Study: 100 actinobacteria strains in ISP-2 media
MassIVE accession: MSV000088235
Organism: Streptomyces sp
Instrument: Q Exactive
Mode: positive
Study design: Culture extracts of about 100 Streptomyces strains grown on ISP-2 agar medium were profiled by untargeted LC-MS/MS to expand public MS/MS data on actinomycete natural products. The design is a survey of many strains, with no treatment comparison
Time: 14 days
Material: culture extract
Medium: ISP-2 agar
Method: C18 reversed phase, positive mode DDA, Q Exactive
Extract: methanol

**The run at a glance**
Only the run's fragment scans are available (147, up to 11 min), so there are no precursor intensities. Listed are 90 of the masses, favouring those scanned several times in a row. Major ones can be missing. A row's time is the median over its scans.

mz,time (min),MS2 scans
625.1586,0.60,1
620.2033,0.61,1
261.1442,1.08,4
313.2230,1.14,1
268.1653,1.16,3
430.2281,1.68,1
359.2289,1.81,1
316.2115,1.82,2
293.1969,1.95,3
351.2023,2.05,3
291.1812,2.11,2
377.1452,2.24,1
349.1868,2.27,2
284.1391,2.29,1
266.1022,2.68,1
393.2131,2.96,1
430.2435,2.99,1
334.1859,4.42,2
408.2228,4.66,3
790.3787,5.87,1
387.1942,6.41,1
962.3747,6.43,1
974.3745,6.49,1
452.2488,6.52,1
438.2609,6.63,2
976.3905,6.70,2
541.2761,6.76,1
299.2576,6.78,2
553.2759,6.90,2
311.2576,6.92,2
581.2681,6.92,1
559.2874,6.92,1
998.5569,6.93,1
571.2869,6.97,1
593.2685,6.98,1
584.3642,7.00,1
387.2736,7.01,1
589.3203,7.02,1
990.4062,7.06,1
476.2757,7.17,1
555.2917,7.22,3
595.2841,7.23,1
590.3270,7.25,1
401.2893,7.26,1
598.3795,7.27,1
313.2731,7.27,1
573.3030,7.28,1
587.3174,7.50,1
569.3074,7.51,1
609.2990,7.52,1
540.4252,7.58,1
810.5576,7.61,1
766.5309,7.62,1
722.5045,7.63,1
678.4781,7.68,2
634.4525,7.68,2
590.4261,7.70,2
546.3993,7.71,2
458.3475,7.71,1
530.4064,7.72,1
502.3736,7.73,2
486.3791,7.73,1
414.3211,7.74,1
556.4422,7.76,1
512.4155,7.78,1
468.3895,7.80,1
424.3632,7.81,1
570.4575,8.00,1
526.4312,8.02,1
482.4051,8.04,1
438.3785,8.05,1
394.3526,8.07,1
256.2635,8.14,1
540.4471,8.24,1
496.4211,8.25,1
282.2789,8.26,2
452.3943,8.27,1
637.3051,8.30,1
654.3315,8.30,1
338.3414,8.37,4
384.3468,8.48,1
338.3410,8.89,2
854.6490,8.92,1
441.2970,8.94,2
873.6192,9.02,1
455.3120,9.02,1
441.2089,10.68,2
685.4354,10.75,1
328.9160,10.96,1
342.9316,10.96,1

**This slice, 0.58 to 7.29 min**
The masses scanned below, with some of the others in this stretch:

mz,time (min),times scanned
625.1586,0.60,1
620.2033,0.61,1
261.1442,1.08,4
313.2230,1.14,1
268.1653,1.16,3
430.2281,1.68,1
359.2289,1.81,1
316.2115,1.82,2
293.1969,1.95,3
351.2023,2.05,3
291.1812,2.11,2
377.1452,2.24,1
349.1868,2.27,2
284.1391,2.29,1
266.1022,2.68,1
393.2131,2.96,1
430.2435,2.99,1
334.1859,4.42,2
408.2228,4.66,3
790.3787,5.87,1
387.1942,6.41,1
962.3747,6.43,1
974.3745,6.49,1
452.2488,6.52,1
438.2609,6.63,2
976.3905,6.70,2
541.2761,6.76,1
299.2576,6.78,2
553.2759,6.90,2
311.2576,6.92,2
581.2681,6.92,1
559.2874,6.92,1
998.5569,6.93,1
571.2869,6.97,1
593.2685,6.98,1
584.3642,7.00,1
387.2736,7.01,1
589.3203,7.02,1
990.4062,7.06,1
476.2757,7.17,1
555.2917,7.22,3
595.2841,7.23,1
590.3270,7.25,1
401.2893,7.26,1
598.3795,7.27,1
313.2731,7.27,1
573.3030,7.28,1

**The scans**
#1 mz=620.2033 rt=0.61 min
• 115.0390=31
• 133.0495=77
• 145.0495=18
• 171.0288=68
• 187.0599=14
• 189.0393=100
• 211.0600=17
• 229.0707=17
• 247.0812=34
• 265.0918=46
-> [M+NH4]+ of C22H34O19; a weak lead is Ribocitrin, O=C(O)CCC(CC(=O)O)(OC1OC(CO)C(OC2OC(CO)C(O)C2OC2OC(CO)C(O)C2O)C1O)C(=O)O or something close to it.
Fragment ions:
- 265.0918 = C10H17O8+
- 247.0812 = C10H15O7+
- 229.0707 = C10H13O6+
- 211.0600 = C10H11O5+
- 189.0393 = C7H9O6+
- 187.0599 = C8H11O5+
- 171.0288 = C7H7O5+
- 145.0495 = C6H9O4+
- 133.0495 = C5H9O4+
- 115.0390 = C5H7O3+
Structure candidates for C22H34O19 [M+NH4]+, most likely first:
- 0.43 Ribocitrin, O=C(O)CCC(CC(=O)O)(OC1OC(CO)C(OC2OC(CO)C(O)C2OC2OC(CO)C(O)C2O)C1O)C(=O)O
- 0.11 O=C(O)CCC(CC(=O)O)(OC1OC(CO)C(OC2OC(CO)C(O)C2O)C1OC1OC(CO)C(O)C1O)C(=O)O
- 0.46 none of these

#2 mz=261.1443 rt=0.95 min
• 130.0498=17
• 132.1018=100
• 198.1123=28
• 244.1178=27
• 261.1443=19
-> [M+H]+ of C11H20N2O5; a weak lead is gamma-Glutamylleucine, CC(C)CC(NC(=O)CCC(N)C(=O)O)C(=O)O or something close to it.
Fragment ions:
- 261.1443 = C11H21N2O5+ (precursor)
- 244.1178 = C11H18NO5+
- 198.1123 = C10H16NO3+
- 132.1018 = C6H14NO2+
- 130.0498 = C5H8NO3+

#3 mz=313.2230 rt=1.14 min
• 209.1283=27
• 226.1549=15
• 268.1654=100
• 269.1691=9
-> Neutral losses: C2H7N to 268.1654. Formula candidates: C15H29N4O3+, score 0.65. The first would be C15H28N4O3 as [M+H]+. If C15H29N4O3+: assigned product ions: 268.1654 C13H22N3O3+, 226.1549 C11H20N3O2+, 209.1283 C11H17N2O2+.

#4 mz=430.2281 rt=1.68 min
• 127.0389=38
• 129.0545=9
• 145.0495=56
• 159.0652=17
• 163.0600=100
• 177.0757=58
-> Tentative composition C17H36NO11+.
Fragment ions:
- 177.0757 = C7H13O5+
- 163.0600 = C6H11O5+
- 159.0652 = C7H11O4+
- 145.0495 = C6H9O4+
- 129.0545 = C6H9O3+
- 127.0389 = C6H7O3+

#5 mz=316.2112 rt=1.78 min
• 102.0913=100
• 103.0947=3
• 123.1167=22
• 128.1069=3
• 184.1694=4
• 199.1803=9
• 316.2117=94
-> Ion C16H30NO5+, likely [M+H]+ of C16H29NO5; structure open.
Fragment ions:
- 316.2117 = C16H30NO5+ (precursor)
- 123.1167 = C9H15+
- 102.0913 = C5H12NO+
Structure candidates for C16H29NO5 [M+H]+, most likely first:
- 0.11 COC(=O)CCC(=O)OCCN1C(C)(C)CC(O)CC1(C)C
- 0.03 CC1(C)CC(OC(=O)CCCC(=O)O)CC(C)(C)N1CCO (in silico)
- 0.03 COC(=O)CCC(=O)OC1CC(C)(C)N(CCO)C(C)(C)C1 (in silico)
- 0.83 none of these

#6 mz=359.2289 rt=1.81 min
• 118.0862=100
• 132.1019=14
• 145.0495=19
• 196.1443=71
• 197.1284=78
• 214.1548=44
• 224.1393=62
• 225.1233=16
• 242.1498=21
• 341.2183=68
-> Ion C16H31N4O5+, likely [M+H]+ of C16H30N4O5; structure open.
Fragment ions:
- 341.2183 = C16H29N4O4+
- 242.1498 = C11H20N3O3+
- 225.1233 = C11H17N2O3+
- 224.1393 = C11H18N3O2+
- 214.1548 = C10H20N3O2+
- 197.1284 = C10H17N2O2+
- 196.1443 = C10H18N3O+
- 145.0495 = C6H9O4+
- 132.1019 = C6H14NO2+
- 118.0862 = C5H12NO2+

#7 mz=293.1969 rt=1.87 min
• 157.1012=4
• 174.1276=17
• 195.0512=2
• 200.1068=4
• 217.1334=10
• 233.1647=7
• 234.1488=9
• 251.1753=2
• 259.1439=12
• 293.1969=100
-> Tentative composition C15H25N4O2+.
Fragment ions:
- 293.1969 = C15H25N4O2+ (precursor)
- 251.1753 = C14H23N2O2+
- 234.1488 = C14H20NO2+
- 233.1647 = C14H21N2O+
- 217.1334 = C13H17N2O+
- 200.1068 = C13H14NO+
- 174.1276 = C12H16N+
- 157.1012 = C12H13+

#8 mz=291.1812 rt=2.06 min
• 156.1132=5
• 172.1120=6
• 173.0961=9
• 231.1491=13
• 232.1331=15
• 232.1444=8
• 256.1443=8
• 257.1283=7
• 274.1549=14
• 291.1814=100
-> Ion C15H23N4O2+, likely [M+H]+ of C15H22N4O2; structure open.
Fragment ions:
- 291.1814 = C15H23N4O2+ (precursor)
- 274.1549 = C15H20N3O2+
- 256.1443 = C15H18N3O+
- 232.1444 = C13H18N3O+
- 232.1331 = C14H18NO2+
- 231.1491 = C14H19N2O+
- 173.0961 = C12H13O+
- 172.1120 = C12H14N+
- 156.1132 = C7H14N3O+

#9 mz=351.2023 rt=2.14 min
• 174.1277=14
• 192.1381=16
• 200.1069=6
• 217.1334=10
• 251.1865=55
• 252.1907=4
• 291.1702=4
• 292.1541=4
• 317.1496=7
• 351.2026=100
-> Ion C17H27N4O4+, likely [M+H]+ of C17H26N4O4; structure open.
Fragment ions:
- 351.2026 = C17H27N4O4+ (precursor)
- 292.1541 = C16H22NO4+
- 291.1702 = C16H23N2O3+
- 251.1865 = C13H23N4O+
- 217.1334 = C13H17N2O+
- 200.1069 = C13H14NO+
- 192.1381 = C12H18NO+
- 174.1277 = C12H16N+
Structure candidates for C17H26N4O4 [M+H]+, most likely first:
- 0.21 NC(N)=NCCCC(O)C(Cc1ccccc1)NC(=O)CCC(=O)O (in silico)
- 0.79 none of these

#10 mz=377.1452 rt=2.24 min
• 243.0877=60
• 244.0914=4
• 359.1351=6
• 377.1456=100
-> [M+H]+ of C17H20N4O6, probably Riboflavin, Cc1cc2nc3c(=O)[nH]c(=O)nc-3n(CC(O)C(O)C(O)CO)c2cc1C.
Fragment ions:
- 377.1456 = C17H21N4O6+ (precursor)
- 359.1351 = C17H19N4O5+
Structure candidates for C17H20N4O6 [M+H]+, most likely first:
- 0.90 Riboflavin, Cc1cc2nc3c(=O)[nH]c(=O)nc-3n(CC(O)C(O)C(O)CO)c2cc1C
- 0.10 none of these

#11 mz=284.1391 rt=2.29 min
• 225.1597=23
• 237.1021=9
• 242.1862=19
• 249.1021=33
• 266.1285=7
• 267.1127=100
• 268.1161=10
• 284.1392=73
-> The ion is C16H18N3O2+.
Fragment ions:
- 284.1392 = C16H18N3O2+ (precursor)
- 267.1127 = C16H15N2O2+
- 266.1285 = C16H16N3O+
- 249.1021 = C16H13N2O+
- 237.1021 = C15H13N2O+

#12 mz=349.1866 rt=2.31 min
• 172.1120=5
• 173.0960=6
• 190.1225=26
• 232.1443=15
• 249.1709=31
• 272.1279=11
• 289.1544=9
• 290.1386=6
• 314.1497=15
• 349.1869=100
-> Ion C17H25N4O4+, likely [M+H]+ of C17H24N4O4; structure open.
Fragment ions:
- 349.1869 = C17H25N4O4+ (precursor)
- 314.1497 = C17H20N3O3+
- 290.1386 = C16H20NO4+
- 289.1544 = C16H21N2O3+
- 272.1279 = C16H18NO3+
- 249.1709 = C13H21N4O+
- 232.1443 = C13H18N3O+
- 190.1225 = C12H16NO+
- 173.0960 = C12H13O+
- 172.1120 = C12H14N+

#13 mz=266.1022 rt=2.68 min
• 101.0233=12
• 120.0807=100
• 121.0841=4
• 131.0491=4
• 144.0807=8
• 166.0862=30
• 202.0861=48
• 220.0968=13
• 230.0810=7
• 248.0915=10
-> [M+H]+ of C13H15NO5, probably N-succinyl-phenylalanine, O=C(O)CCC(=O)NC(Cc1ccccc1)C(=O)O.
Fragment ions:
- 248.0915 = C13H14NO4+
- 230.0810 = C13H12NO3+
- 220.0968 = C12H14NO3+
- 202.0861 = C12H12NO2+
- 166.0862 = C9H12NO2+
- 144.0807 = C10H10N+
- 120.0807 = C8H10N+ phenylalanine immonium
- 101.0233 = C4H5O3+
Structure candidates for C13H15NO5 [M+H]+, most likely first:
- 0.74 N-succinyl-phenylalanine, O=C(O)CCC(=O)NC(Cc1ccccc1)C(=O)O
- 0.26 none of these

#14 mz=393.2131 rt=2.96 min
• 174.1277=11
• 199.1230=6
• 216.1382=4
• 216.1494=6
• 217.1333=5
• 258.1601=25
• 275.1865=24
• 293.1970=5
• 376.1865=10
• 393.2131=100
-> Ion C19H29N4O5+, likely [M+H]+ of C19H28N4O5; structure open.
Fragment ions:
- 393.2131 = C19H29N4O5+ (precursor)
- 376.1865 = C19H26N3O5+
- 293.1970 = C15H25N4O2+
- 258.1601 = C15H20N3O+
- 217.1333 = C13H17N2O+
- 216.1494 = C13H18N3+
- 216.1382 = C14H18NO+
- 199.1230 = C13H15N2+
- 174.1277 = C12H16N+

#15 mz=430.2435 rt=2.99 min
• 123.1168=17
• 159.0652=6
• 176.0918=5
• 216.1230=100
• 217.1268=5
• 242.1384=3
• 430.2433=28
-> [M+H]+ of C21H35NO8, probably COC(=O)CCC(=O)OCCN1C(C)(C)CC(OC(=O)CCC(=O)OC)CC1(C)C.
Fragment ions:
- 430.2433 = C21H36NO8+ (precursor)
- 216.1230 = C10H18NO4+
- 176.0918 = C7H14NO4+
- 159.0652 = C7H11O4+
- 123.1168 = C9H15+
Structure candidates for C21H35NO8 [M+H]+, most likely first:
- 0.77 COC(=O)CCC(=O)OCCN1C(C)(C)CC(OC(=O)CCC(=O)OC)CC1(C)C
- 0.23 none of these

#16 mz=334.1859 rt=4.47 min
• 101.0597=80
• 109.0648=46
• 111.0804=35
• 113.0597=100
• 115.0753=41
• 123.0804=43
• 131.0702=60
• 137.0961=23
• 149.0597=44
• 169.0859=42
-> Ion C15H28NO7+, likely [M+NH4]+ of C15H24O7; structure open.
Fragment ions:
- 169.0859 = C9H13O3+
- 149.0597 = C9H9O2+
- 137.0961 = C9H13O+
- 131.0702 = C6H11O3+
- 115.0753 = C6H11O2+
- 113.0597 = C6H9O2+
- 111.0804 = C7H11O+
- 109.0648 = C7H9O+
- 101.0597 = C5H9O2+

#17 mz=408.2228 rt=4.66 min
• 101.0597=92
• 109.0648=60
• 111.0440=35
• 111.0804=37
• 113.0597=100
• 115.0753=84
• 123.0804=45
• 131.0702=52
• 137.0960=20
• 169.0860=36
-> Ion C18H34NO9+, likely [M+NH4]+ of C18H30O9; structure open.
Fragment ions:
- 169.0860 = C9H13O3+
- 137.0960 = C9H13O+
- 131.0702 = C6H11O3+
- 115.0753 = C6H11O2+
- 113.0597 = C6H9O2+
- 111.0804 = C7H11O+
- 111.0440 = C6H7O2+
- 109.0648 = C7H9O+
- 101.0597 = C5H9O2+

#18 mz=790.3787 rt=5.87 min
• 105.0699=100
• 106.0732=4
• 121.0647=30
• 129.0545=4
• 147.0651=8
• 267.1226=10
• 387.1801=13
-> Tentative composition C44H56NO12+. Another ion of the same compound would help confirm this.
Fragment ions:
- 387.1801 = C22H27O6+
- 267.1226 = C14H19O5+
- 147.0651 = C6H11O4+
- 121.0647 = C8H9O+
- 105.0699 = C8H9+

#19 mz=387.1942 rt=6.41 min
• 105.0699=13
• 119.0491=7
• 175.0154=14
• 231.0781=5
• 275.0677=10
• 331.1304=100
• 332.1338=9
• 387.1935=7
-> Neutral losses: C4H8 to 331.1304. By mass alone: 105.0699 C8H9+.

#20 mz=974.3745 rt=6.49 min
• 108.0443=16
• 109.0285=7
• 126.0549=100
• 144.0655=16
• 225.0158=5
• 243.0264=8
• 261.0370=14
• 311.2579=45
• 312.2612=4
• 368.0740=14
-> By mass alone: 144.0655 C6H10NO3+, 109.0285 C6H5O2+.

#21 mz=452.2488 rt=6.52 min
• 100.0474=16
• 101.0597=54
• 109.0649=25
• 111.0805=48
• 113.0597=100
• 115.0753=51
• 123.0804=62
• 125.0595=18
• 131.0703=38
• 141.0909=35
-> Tentative composition C20H38NO10+.
Fragment ions:
- 141.0909 = C8H13O2+
- 131.0703 = C6H11O3+
- 125.0595 = C7H9O2+
- 115.0753 = C6H11O2+
- 113.0597 = C6H9O2+
- 111.0805 = C7H11O+
- 109.0649 = C7H9O+
- 101.0597 = C5H9O2+

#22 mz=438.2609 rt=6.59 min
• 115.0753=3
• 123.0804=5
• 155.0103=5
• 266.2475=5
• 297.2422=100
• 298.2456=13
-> Lipid: LPE 15:1 (C20H40NO7P, [M+H]+).
Fragment ions:
- 297.2422 = C18H33O3+
- 266.2475 = C17H32NO+
- 155.0103 = C3H8O5P+

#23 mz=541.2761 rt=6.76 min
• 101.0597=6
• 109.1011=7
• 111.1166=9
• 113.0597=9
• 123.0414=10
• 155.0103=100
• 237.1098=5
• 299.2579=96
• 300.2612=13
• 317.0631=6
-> By mass alone: 111.1166 C8H15+, 109.1011 C8H13+.

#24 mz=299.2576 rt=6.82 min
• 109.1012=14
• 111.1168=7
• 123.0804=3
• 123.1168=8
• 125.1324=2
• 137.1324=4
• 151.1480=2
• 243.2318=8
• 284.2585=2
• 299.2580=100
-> The ion is C18H35O3+.
Fragment ions:
- 299.2580 = C18H35O3+ (precursor)
- 243.2318 = C15H31O2+
- 151.1480 = C11H19+
- 137.1324 = C10H17+
- 125.1324 = C9H17+
- 123.1168 = C9H15+
- 111.1168 = C8H15+
- 109.1012 = C8H13+

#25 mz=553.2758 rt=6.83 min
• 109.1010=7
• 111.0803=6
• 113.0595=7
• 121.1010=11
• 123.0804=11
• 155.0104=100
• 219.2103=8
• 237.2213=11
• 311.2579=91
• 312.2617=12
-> Probably LPI 16:1, C25H47O12P, as [M+H-H2O]+.
Fragment ions:
- 311.2579 = C19H35O3+
- 237.2213 = C16H29O+
- 219.2103 = C16H27+
- 155.0104 = C3H8O5P+
- 121.1010 = C9H13+
- 113.0595 = C6H9O2+
- 111.0803 = C7H11O+
- 109.1010 = C8H13+

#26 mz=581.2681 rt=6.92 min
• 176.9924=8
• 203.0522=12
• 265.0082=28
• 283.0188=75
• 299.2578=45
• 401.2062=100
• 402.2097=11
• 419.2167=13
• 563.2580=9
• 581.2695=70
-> Probably LPI 15:0, C24H47O12P, as [M+Na]+.
Fragment ions:
- 581.2695 = C24H47NaO12P+ (precursor)
- 563.2580 = C24H45NaO11P+
- 419.2167 = C18H37NaO7P+
- 401.2062 = C18H35NaO6P+
- 299.2578 = C18H35O3+
- 283.0188 = C6H13NaO9P+
- 265.0082 = C6H11NaO8P+
- 203.0522 = C6H12NaO6+
- 176.9924 = C3H7NaO5P+

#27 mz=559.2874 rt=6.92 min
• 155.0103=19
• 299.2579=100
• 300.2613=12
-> Comes out with scan 26, and the two masses fit one molecule, C24H47O12P, as [M+Na]+ there and [M+H]+ here. The ion is then C24H48O12P+.
Fragment ions:
- 299.2579 = C18H35O3+
- 155.0103 = C3H8O5P+

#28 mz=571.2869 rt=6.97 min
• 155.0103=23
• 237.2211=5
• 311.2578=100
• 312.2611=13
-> A weak lead: LPI 16:1, C25H47O12P, [M+H]+.
Fragment ions:
- 311.2578 = C19H35O3+
- 237.2211 = C16H29O+
- 155.0103 = C3H8O5P+

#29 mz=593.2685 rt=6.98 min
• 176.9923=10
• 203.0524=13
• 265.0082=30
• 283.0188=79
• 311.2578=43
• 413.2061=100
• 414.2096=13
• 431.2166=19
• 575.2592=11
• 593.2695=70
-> Comes out with scan 28, and together they fit one molecule, C25H47O12P, as [M+H]+ there and [M+Na]+ here. So this ion is probably C25H47NaO12P+.
Fragment ions:
- 593.2695 = C25H47NaO12P+ (precursor)
- 575.2592 = C25H45NaO11P+
- 431.2166 = C19H37NaO7P+
- 413.2061 = C19H35NaO6P+
- 311.2578 = C19H35O3+
- 283.0188 = C6H13NaO9P+
- 265.0082 = C6H11NaO8P+
- 203.0524 = C6H12NaO6+
- 176.9923 = C3H7NaO5P+

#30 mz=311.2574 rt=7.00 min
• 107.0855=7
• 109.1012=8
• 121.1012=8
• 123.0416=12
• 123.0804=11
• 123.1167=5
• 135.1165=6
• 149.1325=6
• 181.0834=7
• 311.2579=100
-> The ion is C19H35O3+.
Fragment ions:
- 311.2579 = C19H35O3+ (precursor)
- 149.1325 = C11H17+
- 135.1165 = C10H15+
- 123.1167 = C9H15+
- 121.1012 = C9H13+
- 109.1012 = C8H13+
- 107.0855 = C8H11+

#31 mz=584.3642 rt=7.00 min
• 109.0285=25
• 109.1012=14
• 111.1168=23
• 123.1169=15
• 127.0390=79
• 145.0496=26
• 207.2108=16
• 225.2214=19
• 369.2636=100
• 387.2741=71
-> The ion is C27H54NO12+.
Fragment ions:
- 387.2741 = C21H39O6+
- 225.2214 = C15H29O+
- 207.2108 = C15H27+
- 145.0496 = C6H9O4+
- 127.0390 = C6H7O3+
- 123.1169 = C9H15+
- 111.1168 = C8H15+
- 109.1012 = C8H13+
- 109.0285 = C6H5O2+

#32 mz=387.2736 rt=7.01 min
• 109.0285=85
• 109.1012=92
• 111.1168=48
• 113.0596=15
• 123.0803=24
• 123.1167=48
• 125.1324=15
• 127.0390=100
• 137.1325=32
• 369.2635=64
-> Tentative composition C21H39O6+.
Fragment ions:
- 369.2635 = C21H37O5+
- 137.1325 = C10H17+
- 127.0390 = C6H7O3+
- 125.1324 = C9H17+
- 123.1167 = C9H15+
- 113.0596 = C6H9O2+
- 111.1168 = C8H15+
- 109.1012 = C8H13+
- 109.0285 = C6H5O2+

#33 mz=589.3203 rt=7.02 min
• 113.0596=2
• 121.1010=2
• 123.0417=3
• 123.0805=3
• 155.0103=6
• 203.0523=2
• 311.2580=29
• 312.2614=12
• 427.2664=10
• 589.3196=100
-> Ion C27H50NaO12+, likely [M+Na]+ of C27H50O12; structure open. Another ion of the same compound would help confirm this.
Fragment ions:
- 589.3196 = C27H50NaO12+ (precursor)
- 427.2664 = C21H40NaO7+
- 311.2580 = C19H35O3+
- 203.0523 = C6H12NaO6+
- 121.1010 = C9H13+
- 113.0596 = C6H9O2+

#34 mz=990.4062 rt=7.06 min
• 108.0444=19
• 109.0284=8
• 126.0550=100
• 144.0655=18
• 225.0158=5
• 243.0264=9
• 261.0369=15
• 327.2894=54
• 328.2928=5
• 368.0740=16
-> By mass alone: 144.0655 C6H10NO3+, 126.0550 C6H8NO2+.

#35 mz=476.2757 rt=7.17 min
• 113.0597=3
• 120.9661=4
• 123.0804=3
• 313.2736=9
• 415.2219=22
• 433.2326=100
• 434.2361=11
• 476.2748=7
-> LPE 16:0, C21H44NO7P, [M+Na]+ (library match).
Fragment ions:
- 476.2748 = C21H44NNaO7P+ (precursor)
- 433.2326 = C19H39NaO7P+
- 415.2219 = C19H37NaO6P+
- 313.2736 = C19H37O3+

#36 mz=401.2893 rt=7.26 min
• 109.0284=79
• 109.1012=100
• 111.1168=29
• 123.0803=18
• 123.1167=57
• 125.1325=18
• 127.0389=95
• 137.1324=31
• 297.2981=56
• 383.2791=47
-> The ion is C22H41O6+.
Fragment ions:
- 383.2791 = C22H39O5+
- 137.1324 = C10H17+
- 127.0389 = C6H7O3+
- 125.1325 = C9H17+
- 123.1167 = C9H15+
- 111.1168 = C8H15+
- 109.1012 = C8H13+
- 109.0284 = C6H5O2+

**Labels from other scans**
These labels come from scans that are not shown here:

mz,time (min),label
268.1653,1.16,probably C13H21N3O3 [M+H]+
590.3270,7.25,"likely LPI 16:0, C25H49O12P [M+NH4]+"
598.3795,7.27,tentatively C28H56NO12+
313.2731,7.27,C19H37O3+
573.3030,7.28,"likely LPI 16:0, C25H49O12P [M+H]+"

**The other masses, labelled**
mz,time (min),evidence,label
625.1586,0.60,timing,probably [M+Na]+ of the molecule that gives 620.2033 (tentatively Ribocitrin or an isomer)
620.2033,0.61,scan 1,"tentatively Ribocitrin or an isomer, C22H34O19 [M+NH4]+"
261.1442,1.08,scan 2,"tentatively gamma-Glutamylleucine or an isomer, C11H20N2O5 [M+H]+"
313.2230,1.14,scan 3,no label
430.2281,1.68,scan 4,tentatively C17H36NO11+
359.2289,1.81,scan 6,probably C16H30N4O5 [M+H]+
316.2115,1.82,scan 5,probably C16H29NO5 [M+H]+
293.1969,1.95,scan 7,tentatively C15H25N4O2+
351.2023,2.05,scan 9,probably C17H26N4O4 [M+H]+
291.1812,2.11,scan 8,probably C15H22N4O2 [M+H]+
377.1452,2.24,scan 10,"likely Riboflavin, C17H20N4O6 [M+H]+"
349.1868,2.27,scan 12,probably C17H24N4O4 [M+H]+
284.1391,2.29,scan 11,C16H18N3O2+
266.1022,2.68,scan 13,"likely N-succinyl-phenylalanine, C13H15NO5 [M+H]+"
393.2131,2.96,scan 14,probably C19H28N4O5 [M+H]+
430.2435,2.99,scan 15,"likely COC(=O)CCC(=O)OCCN1C(C)(C)CC(OC(=O)CCC(=O)OC)CC1(C)C, C21H35NO8 [M+H]+, usually a lab contaminant"
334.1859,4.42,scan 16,probably C15H24O7 [M+NH4]+
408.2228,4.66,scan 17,probably C18H30O9 [M+NH4]+
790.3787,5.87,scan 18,tentatively C44H56NO12+
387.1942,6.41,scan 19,no label
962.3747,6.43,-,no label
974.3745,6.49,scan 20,no label
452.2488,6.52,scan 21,tentatively C20H38NO10+
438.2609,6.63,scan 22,"LPE 15:1, C20H40NO7P [M+H]+"
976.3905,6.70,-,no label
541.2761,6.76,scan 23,no label
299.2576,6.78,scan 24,C18H35O3+
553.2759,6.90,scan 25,"likely LPI 16:1, C25H47O12P [M+H-H2O]+"
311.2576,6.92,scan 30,C19H35O3+
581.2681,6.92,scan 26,"likely LPI 15:0, C24H47O12P [M+Na]+"
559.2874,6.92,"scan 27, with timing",probably [M+H]+ of the molecule that gives 581.2681 (likely LPI 15:0)
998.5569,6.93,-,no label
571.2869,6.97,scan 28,"tentatively LPI 16:1, C25H47O12P [M+H]+"
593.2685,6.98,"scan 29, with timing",probably [M+Na]+ of the molecule that gives 571.2869 (tentatively LPI 16:1)
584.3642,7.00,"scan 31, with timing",probably [M+NH4]+ of the molecule that gives 589.3203 (C27H50O12)
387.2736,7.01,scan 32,tentatively C21H39O6+
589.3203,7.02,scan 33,probably C27H50O12 [M+Na]+
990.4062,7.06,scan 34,no label
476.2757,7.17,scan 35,"putatively LPE 16:0, C21H44NO7P [M+Na]+"
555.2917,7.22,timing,probably [M+H-H2O]+ of the molecule that gives 573.3030 (likely LPI 16:0)
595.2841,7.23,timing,probably [M+Na]+ of the molecule that gives 573.3030 (likely LPI 16:0)
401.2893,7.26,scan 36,C22H41O6+

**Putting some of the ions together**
- At 0.61 min, 2 masses probably come from one molecule, tentatively Ribocitrin or an isomer (C22H34O19): 620.2033 [M+NH4]+ and 625.1586 [M+Na]+.
- At 6.92 min, 2 masses probably come from one molecule, likely LPI 15:0 (C24H47O12P): 581.2681 [M+Na]+ and 559.2874 [M+H]+.
- At 6.97 min, 2 masses probably come from one molecule, tentatively LPI 16:1 (C25H47O12P): 571.2869 [M+H]+ and 593.2685 [M+Na]+.
- At 7.02 min, 2 masses probably come from one molecule, C27H50O12: 589.3203 [M+Na]+ and 584.3642 [M+NH4]+.
- At 7.28 min, 3 masses probably come from one molecule, likely LPI 16:0 (C25H49O12P): 573.3030 [M+H]+, 595.2841 [M+Na]+ and 555.2917 [M+H-H2O]+.